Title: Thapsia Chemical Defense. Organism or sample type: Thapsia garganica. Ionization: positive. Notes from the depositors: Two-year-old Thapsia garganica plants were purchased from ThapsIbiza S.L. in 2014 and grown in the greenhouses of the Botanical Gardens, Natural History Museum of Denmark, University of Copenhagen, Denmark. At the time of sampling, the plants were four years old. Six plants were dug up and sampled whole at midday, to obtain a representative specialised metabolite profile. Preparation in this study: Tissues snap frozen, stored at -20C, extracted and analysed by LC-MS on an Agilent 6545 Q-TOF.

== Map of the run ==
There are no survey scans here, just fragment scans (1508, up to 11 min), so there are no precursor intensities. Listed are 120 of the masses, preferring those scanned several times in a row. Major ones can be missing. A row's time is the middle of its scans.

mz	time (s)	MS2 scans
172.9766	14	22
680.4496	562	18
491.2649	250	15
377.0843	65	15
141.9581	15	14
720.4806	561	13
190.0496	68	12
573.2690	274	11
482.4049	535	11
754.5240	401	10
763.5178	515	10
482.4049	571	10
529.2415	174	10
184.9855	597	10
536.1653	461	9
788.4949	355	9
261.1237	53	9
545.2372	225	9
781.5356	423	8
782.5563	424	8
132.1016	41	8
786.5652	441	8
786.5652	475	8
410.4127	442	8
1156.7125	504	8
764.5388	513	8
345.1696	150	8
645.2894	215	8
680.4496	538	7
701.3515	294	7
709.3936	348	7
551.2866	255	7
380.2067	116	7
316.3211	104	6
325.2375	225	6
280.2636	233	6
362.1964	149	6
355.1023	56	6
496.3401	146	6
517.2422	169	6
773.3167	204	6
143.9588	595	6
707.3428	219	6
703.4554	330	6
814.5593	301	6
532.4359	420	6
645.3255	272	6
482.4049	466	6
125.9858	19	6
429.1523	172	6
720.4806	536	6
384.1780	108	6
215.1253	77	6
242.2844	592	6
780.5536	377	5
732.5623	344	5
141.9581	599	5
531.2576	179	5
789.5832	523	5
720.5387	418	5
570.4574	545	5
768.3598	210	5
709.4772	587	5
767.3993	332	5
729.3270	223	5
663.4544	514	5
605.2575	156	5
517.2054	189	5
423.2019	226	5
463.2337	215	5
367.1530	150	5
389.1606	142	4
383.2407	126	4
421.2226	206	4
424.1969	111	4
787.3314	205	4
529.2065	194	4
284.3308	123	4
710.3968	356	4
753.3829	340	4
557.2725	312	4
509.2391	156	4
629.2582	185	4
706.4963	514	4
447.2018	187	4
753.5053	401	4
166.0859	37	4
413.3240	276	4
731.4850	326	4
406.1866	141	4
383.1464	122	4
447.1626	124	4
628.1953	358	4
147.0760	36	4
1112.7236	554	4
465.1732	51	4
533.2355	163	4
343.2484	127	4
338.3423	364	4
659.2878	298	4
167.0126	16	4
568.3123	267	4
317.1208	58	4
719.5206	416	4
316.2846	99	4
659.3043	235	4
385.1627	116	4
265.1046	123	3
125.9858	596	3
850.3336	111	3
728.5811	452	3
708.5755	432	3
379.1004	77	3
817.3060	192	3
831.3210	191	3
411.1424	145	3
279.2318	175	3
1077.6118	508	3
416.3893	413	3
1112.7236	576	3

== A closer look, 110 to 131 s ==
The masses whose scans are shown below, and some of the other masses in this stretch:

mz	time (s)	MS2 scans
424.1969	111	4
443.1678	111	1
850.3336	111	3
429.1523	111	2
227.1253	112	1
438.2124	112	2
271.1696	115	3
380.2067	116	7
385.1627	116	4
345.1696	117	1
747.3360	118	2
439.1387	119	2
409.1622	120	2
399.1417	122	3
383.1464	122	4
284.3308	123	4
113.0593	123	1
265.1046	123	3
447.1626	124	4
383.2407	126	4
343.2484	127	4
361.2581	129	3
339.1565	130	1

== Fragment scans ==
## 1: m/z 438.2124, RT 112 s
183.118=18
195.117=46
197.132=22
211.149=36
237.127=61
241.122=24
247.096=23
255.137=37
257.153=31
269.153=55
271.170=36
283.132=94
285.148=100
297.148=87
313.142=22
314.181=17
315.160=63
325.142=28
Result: Ion C22H32NO8+, likely [M+NH4]+ of C22H28O8; structure open. Confidence 0.95.
Peaks:
195.117 = C15H15+
197.132 = C15H17+
237.127 = C17H17O+
241.122 = C16H17O2+
247.096 = C14H15O4+
255.137 = C17H19O2+
257.153 = C17H21O2+
269.153 = C18H21O2+
271.170 = C18H23O2+
285.148 = C18H21O3+
297.148 = C19H21O3+
313.142 = C19H21O4+
315.160 = C19H23O4+
325.142 = C20H21O4+

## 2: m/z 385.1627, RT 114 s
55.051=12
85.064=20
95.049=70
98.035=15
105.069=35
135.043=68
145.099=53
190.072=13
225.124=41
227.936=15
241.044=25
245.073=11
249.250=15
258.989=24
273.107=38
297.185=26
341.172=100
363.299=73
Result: The ion is C20H26NaO6+. Confidence 0.90.
Peaks:
85.064 = C5H9O+
95.049 = C6H7O+
105.069 = C8H9+
135.043 = C8H7O2+
225.124 = C14H18NaO+
273.107 = C14H18NaO4+
341.172 = C19H26NaO4+ (CO2 lost)

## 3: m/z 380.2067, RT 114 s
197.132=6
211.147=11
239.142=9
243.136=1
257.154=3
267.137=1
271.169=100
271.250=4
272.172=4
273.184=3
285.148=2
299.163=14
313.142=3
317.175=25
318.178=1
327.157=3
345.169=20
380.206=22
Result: Ion C20H30NO6+, likely [M+NH4]+ of C20H26O6; structure open. Confidence 0.70.
Peaks:
197.132 = C15H17+
211.147 = C16H19+
239.142 = C17H19O+
271.169 = C18H23O2+
299.163 = C19H23O3+
317.175 = C19H25O4+ (CH5NO2 lost)
345.169 = C20H25O5+ (H2O + NH3 lost)
380.206 = precursor
Chance of each structure for C20H26O6 [M+NH4]+:
C=CC1(C)CCC2C(C)(C)C3C=C(CC(=O)OC)C2(OC3=O)C1C(=O)O: 16%
gibberellin A25, C=C1CC23CC1CCC2C1(C(=O)O)CCCC(C)(C(=O)O)C1C3C(=O)O: 9%
C=C1CC23CC1CCC2C12CC(OC)C(O)C(C)(C(=O)O1)C2C3C(=O)O: 7%
other: 68%

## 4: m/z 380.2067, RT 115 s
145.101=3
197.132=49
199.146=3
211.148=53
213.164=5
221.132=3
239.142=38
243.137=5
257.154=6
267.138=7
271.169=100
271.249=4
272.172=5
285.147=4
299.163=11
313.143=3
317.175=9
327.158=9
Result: Ion C20H30NO6+, likely [M+NH4]+ of C20H26O6; structure open. Confidence 0.78.
Peaks:
197.132 = C15H17+
211.148 = C16H19+
213.164 = C16H21+
239.142 = C17H19O+
243.137 = C16H19O2+
257.154 = C17H21O2+
267.138 = C18H19O2+
271.169 = C18H23O2+
299.163 = C19H23O3+
317.175 = C19H25O4+ (CH5NO2 lost)
327.158 = C20H23O4+ (2 H2O + NH3 lost)

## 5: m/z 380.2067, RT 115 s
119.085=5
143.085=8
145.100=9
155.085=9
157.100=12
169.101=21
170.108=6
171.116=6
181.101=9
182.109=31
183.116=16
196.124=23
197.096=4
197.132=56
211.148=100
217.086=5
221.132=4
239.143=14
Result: Tentative composition C20H30NO6+. Confidence 0.56.
Peaks:
119.085 = C9H11+
143.085 = C11H11+
145.100 = C11H13+
155.085 = C12H11+
157.100 = C12H13+
169.101 = C13H13+
171.116 = C13H15+
181.101 = C14H13+
182.109 = C14H14+•
183.116 = C14H15+
196.124 = C15H16+•
197.096 = C14H13O+
197.132 = C15H17+
211.148 = C16H19+
217.086 = C13H13O3+
221.132 = C17H17+
239.143 = C17H19O+

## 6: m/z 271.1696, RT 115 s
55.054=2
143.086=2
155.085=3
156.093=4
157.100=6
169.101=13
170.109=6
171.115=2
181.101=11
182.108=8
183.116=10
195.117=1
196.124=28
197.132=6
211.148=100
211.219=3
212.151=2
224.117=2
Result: Tentative composition C18H23O2+. Confidence 0.66.
Peaks:
169.101 = C13H13+
181.101 = C14H13+ (C4H10O2 lost)
183.116 = C14H15+ (C4H8O2 lost)
196.124 = C15H16+•
197.132 = C15H17+ (C3H6O2 lost)
211.148 = C16H19+ (C2H4O2 lost)

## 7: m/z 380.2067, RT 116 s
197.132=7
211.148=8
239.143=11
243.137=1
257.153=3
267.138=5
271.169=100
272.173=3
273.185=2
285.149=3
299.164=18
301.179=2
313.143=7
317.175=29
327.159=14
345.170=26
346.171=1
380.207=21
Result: Ion C20H30NO6+, likely [M+NH4]+ of C20H26O6; structure open. Confidence 0.70.
Peaks:
197.132 = C15H17+
211.148 = C16H19+
239.143 = C17H19O+
267.138 = C18H19O2+
271.169 = C18H23O2+
299.164 = C19H23O3+
313.143 = C19H21O4+
317.175 = C19H25O4+ (CH5NO2 lost)
327.159 = C20H23O4+ (2 H2O + NH3 lost)
345.170 = C20H25O5+ (H2O + NH3 lost)
380.207 = precursor
Chance of each structure for C20H26O6 [M+NH4]+:
C=CC1(C)CCC2C(C)(C)C3C=C(CC(=O)OC)C2(OC3=O)C1C(=O)O: 16%
gibberellin A25, C=C1CC23CC1CCC2C1(C(=O)O)CCCC(C)(C(=O)O)C1C3C(=O)O: 9%
C=C1CC23CC1CCC2C12CC(OC)C(O)C(C)(C(=O)O1)C2C3C(=O)O: 7%
other: 68%

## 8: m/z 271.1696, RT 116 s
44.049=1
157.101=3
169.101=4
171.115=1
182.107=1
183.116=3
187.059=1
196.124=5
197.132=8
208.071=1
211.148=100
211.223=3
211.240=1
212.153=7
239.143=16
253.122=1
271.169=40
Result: Tentative composition C18H23O2+. Confidence 0.66.
Peaks:
197.132 = C15H17+ (C3H6O2 lost)
211.148 = C16H19+ (C2H4O2 lost)
239.143 = C17H19O+ (CH4O lost)
271.169 = precursor

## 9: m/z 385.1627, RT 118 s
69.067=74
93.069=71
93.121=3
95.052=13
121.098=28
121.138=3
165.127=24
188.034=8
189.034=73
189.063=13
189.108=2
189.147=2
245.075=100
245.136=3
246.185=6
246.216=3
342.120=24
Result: Elutes with scan 3, and together they fit one molecule, C20H26O6, as [M+NH4]+ there and [M+Na]+ here. The ion is then C20H26NaO6+.

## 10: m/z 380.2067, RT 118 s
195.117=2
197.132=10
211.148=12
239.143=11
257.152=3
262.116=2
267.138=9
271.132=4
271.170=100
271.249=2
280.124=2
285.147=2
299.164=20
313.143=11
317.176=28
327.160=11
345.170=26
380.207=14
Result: Tentative composition C20H30NO6+. Confidence 0.70.
Peaks:
197.132 = C15H17+
211.148 = C16H19+
239.143 = C17H19O+
267.138 = C18H19O2+
271.132 = C17H19O3+
271.170 = C18H23O2+
299.164 = C19H23O3+
313.143 = C19H21O4+
317.176 = C19H25O4+ (CH5NO2 lost)
327.160 = C20H23O4+ (2 H2O + NH3 lost)
345.170 = C20H25O5+ (H2O + NH3 lost)
380.207 = precursor
Chance of each structure for C20H26O6 [M+NH4]+:
C=CC1(C)CCC2C(C)(C)C3C=C(CC(=O)OC)C2(OC3=O)C1C(=O)O: 16%
gibberellin A25, C=C1CC23CC1CCC2C1(C(=O)O)CCCC(C)(C(=O)O)C1C3C(=O)O: 9%
C=C1CC23CC1CCC2C12CC(OC)C(O)C(C)(C(=O)O1)C2C3C(=O)O: 7%
other: 68%

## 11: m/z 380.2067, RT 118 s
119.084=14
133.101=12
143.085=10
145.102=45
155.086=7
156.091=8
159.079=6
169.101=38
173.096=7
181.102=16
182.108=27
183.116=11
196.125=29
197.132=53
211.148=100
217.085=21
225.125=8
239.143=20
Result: Tentative composition C20H30NO6+. Confidence 0.56.
Peaks:
119.084 = C9H11+
133.101 = C10H13+
143.085 = C11H11+
145.102 = C11H13+
155.086 = C12H11+
159.079 = C11H11O+
169.101 = C13H13+
173.096 = C12H13O+
181.102 = C14H13+
182.108 = C14H14+•
183.116 = C14H15+
196.125 = C15H16+•
197.132 = C15H17+
211.148 = C16H19+
217.085 = C13H13O3+
239.143 = C17H19O+

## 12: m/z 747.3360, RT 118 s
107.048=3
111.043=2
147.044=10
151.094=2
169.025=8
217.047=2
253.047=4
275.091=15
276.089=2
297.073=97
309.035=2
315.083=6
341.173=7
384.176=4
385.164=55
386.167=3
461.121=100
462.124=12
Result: Tentative composition C40H52NaO12+. Another ion of the same compound would help confirm this. Confidence 0.71.
Peaks:
147.044 = C9H7O2+
169.025 = C9H6NaO2+
253.047 = C13H10NaO4+
275.091 = C15H15O5+
315.083 = C15H16NaO6+
385.164 = C22H25O6+

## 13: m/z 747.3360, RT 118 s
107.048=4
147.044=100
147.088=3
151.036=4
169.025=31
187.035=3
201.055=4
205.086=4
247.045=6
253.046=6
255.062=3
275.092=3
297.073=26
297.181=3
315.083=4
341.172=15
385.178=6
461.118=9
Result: Tentative composition C40H52NaO12+. Another ion of the same compound would help confirm this. Confidence 0.78.
Peaks:
147.044 = C9H7O2+
151.036 = C6H8NaO3+
169.025 = C9H6NaO2+
247.045 = C9H11O8+
253.046 = C13H10NaO4+
461.118 = C24H22NaO8+

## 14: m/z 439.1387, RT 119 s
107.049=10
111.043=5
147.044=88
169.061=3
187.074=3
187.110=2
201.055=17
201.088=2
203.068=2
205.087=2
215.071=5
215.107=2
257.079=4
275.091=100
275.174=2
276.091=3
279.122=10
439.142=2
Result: Tentative composition C24H23O8+. Confidence 0.78.
Peaks:
107.049 = C7H7O+
111.043 = C6H7O2+
147.044 = C9H7O2+
201.055 = C12H9O3+
257.079 = C15H13O4+
275.091 = C15H15O5+
439.142 = precursor

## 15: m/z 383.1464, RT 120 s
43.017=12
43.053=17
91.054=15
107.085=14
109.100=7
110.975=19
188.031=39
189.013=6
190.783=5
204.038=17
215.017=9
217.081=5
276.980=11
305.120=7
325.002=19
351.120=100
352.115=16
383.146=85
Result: Tentative composition C20H24NaO6+. Confidence 0.79.
Peaks:
43.017 = C2H3O+
43.053 = C3H7+
91.054 = C7H7+
107.085 = C8H11+
188.031 = C7H8O6+•
204.038 = C9H9NaO4+•
351.120 = C19H20NaO5+ (CH4O lost)
383.146 = precursor

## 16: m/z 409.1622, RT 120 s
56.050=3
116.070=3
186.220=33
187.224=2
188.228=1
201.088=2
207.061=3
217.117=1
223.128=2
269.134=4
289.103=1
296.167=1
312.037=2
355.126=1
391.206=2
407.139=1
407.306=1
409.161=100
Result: Fragments with one fitting formula: 116.070 C5H10NO2+, 56.050 C3H6N+. Formula: undetermined. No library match.

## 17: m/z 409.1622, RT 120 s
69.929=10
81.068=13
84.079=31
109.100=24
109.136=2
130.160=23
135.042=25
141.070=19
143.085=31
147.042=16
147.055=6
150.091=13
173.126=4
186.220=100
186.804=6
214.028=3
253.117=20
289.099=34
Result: Fragments with one fitting formula: 143.085 C11H11+, 141.070 C11H9+. Formula: undetermined. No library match.

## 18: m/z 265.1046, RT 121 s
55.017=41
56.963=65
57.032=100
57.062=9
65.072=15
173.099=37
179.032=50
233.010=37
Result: Tentative composition C12H18NaO5+.

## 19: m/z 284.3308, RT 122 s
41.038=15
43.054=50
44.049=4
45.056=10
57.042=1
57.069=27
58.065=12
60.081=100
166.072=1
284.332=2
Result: Putatively cetrimonium (C19H42N, [M]+): CCCCCCCCCCCCCCCC[N+](C)(C)C Chain, branch and double-bond positions are not determined. Class: Organic nitrogen compounds > Organonitrogen compounds.
Peaks:
41.038 = C3H5+
43.054 = C3H7+
44.049 = C2H6N+
57.069 = C4H9+
58.065 = C3H8N+
60.081 = C3H10N+
284.332 = precursor

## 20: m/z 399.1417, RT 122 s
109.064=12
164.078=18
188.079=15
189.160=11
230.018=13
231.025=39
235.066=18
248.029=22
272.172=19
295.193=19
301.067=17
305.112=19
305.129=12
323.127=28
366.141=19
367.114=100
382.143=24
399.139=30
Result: Tentative composition C20H24NaO7+. Confidence 0.80.
Peaks:
109.064 = C7H9O+
230.018 = C10H7NaO5+•
231.025 = C10H8NaO5+
248.029 = C10H9NaO6+•
301.067 = C14H14NaO6+ (C6H10O lost)
305.112 = C18H18NaO3+ (C2H6O4 lost)
323.127 = C20H19O4+
367.114 = C19H20NaO6+ (CH4O lost)
399.139 = precursor

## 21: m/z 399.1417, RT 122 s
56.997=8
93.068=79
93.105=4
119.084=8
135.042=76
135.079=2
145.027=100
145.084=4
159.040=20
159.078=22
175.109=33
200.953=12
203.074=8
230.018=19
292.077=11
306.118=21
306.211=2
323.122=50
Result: Tentative composition C20H24NaO7+. Confidence 0.55.
Peaks:
56.997 = C2HO2+
135.042 = C6H8NaO2+
145.027 = C7H6NaO2+
159.078 = C9H12NaO+
175.109 = C10H16NaO+
230.018 = C10H7NaO5+•
323.122 = C18H20NaO4+ (C2H4O3 lost)

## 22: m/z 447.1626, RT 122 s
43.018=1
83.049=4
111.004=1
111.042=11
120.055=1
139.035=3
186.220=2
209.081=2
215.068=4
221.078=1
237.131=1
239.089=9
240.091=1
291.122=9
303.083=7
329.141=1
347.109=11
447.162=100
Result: Ion C21H28NaO9+, likely [M+Na]+ of C21H28O9; structure open. Confidence 0.85.
Peaks:
43.018 = C2H3O+
83.049 = C5H7O+
111.004 = C3H4NaO3+
111.042 = C4H8NaO2+
209.081 = C11H13O4+
215.068 = C11H12NaO3+
221.078 = C10H14NaO4+
237.131 = C10H21O6+
239.089 = C10H16NaO5+
291.122 = C16H19O5+
303.083 = C14H16NaO6+
347.109 = C16H20NaO7+
447.162 = precursor
Chance of each structure for C21H28O9 [M+Na]+:
CC=C(C)C(=O)OC(c1cc(OC)c2c(c1)OCO2)C(C)OC(=O)C(C)(O)C(C)O (in silico): 16%
other: 84%

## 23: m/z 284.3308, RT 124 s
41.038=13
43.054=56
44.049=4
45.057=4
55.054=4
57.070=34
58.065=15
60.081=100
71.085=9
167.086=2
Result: C19H42N, seen as [M]+. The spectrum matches cetrimonium, CCCCCCCCCCCCCCCC[N+](C)(C)C (MSI level 2). The spectrum does not place double bonds or branches. Belongs to Organic nitrogen compounds / Organonitrogen compounds.
Peaks:
41.038 = C3H5+
43.054 = C3H7+
44.049 = C2H6N+
55.054 = C4H7+
57.070 = C4H9+
58.065 = C3H8N+
60.081 = C3H10N+
71.085 = C5H11+

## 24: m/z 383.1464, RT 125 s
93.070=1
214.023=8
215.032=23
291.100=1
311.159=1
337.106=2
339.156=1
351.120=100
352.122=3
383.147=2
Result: Ion C20H24NaO6+, likely [M+Na]+ of C20H24O6; structure open. Confidence 0.97.
Peaks:
215.032 = C10H8NaO4+
351.120 = C19H20NaO5+ (CH4O lost)
383.147 = precursor

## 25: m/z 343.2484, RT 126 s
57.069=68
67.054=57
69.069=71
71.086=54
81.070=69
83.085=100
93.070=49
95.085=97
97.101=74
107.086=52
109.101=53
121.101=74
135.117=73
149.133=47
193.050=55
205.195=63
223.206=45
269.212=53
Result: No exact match. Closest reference: MG 16:1 ([M+H-H2O]+ 311.2581), shifted by +31.9898 (+O2). Ion formula C19H35O5+. Probably two more oxygens; the site is not known. The scaffold is a hypothesis.
Peaks:
57.069 = C4H9+
67.054 = C5H7+
69.069 = C5H9+
71.086 = C5H11+
81.070 = C6H9+
83.085 = C6H11+
93.070 = C7H9+
95.085 = C7H11+
97.101 = C7H13+
107.086 = C8H11+
109.101 = C8H13+
121.101 = C9H13+
135.117 = C10H15+
149.133 = C11H17+
269.212 = C16H29O3+ (C3H6O2 lost)

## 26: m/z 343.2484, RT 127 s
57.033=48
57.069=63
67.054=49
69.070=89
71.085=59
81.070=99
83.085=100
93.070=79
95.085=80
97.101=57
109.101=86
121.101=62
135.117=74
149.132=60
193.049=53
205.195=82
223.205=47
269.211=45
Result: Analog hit: MG 16:1 | [M+H-H2O]+ | delta +31.9898 | +O2. That gives C19H35O5+. Suggests two more oxygens. Treat the relationship as a lead only.
Peaks:
57.033 = C3H5O+
57.069 = C4H9+
67.054 = C5H7+
69.070 = C5H9+
71.085 = C5H11+
81.070 = C6H9+
83.085 = C6H11+
93.070 = C7H9+
95.085 = C7H11+
97.101 = C7H13+
109.101 = C8H13+
121.101 = C9H13+
135.117 = C10H15+
149.132 = C11H17+
269.211 = C16H29O3+ (C3H6O2 lost)

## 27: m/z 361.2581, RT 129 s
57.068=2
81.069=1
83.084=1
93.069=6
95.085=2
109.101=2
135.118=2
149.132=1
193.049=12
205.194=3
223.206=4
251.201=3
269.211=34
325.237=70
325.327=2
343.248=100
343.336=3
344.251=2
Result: Tentatively the lipid MG 16:1;O2 (C19H36O6, [M+H]+). Confidence 0.61.
Peaks:
93.069 = C7H9+
223.206 = C15H27O+
269.211 = C16H29O3+ (C3H8O3 lost)
325.237 = C19H33O4+ (2 H2O lost)
343.248 = C19H35O5+ (H2O lost)

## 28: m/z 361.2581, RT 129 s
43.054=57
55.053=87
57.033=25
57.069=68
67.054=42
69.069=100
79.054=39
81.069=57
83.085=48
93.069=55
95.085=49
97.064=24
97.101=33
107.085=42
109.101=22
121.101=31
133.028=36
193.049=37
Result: Ion C19H37O6+, likely [M+H]+ of C19H36O6; structure open. Confidence 1.00.
Peaks:
43.054 = C3H7+
55.053 = C4H7+
57.033 = C3H5O+
57.069 = C4H9+
67.054 = C5H7+
69.069 = C5H9+
79.054 = C6H7+
81.069 = C6H9+
83.085 = C6H11+
93.069 = C7H9+
95.085 = C7H11+
97.064 = C6H9O+
97.101 = C7H13+
107.085 = C8H11+
109.101 = C8H13+
121.101 = C9H13+
133.028 = C8H5O2+

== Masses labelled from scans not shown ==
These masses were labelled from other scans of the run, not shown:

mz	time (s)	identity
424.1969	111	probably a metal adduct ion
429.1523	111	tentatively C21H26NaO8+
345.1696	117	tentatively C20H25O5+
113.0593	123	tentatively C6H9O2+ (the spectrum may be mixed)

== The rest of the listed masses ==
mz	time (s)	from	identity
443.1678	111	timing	probably [M+Na]+ of the molecule that gives 438.2124 (C22H28O8)
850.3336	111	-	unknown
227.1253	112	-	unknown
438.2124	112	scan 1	probably C22H28O8 [M+NH4]+
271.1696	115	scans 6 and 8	tentatively C18H23O2+
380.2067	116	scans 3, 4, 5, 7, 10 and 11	probably C20H26O6 [M+NH4]+
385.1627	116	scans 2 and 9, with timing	probably [M+Na]+ of the molecule that gives 380.2067 (C20H26O6)
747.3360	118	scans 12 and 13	tentatively C40H52NaO12+
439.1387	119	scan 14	tentatively C24H23O8+
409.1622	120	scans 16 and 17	unknown
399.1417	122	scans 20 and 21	tentatively C20H24NaO7+
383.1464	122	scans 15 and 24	probably C20H24O6 [M+Na]+
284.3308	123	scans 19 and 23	putatively cetrimonium or an isomer, C19H42N [M]+, usually a lab contaminant
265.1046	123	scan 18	tentatively C12H18NaO5+
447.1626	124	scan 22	probably C21H28O9 [M+Na]+
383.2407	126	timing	probably [M+Na]+ of the molecule that gives 361.2581 (tentatively MG 16:1;O2)
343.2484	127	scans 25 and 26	C19H35O5+
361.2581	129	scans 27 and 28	tentatively MG 16:1;O2, C19H36O6 [M+H]+
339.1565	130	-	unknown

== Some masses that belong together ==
- At 112 s, 2 masses probably come from one molecule, C22H28O8: 438.2124 [M+NH4]+ and 443.1678 [M+Na]+.
- At 116 s, 2 masses probably come from one molecule, C20H26O6: 380.2067 [M+NH4]+ and 385.1627 [M+Na]+.
- At 129 s, 2 masses probably come from one molecule, tentatively MG 16:1;O2 (C19H36O6): 361.2581 [M+H]+ and 383.2407 [M+Na]+.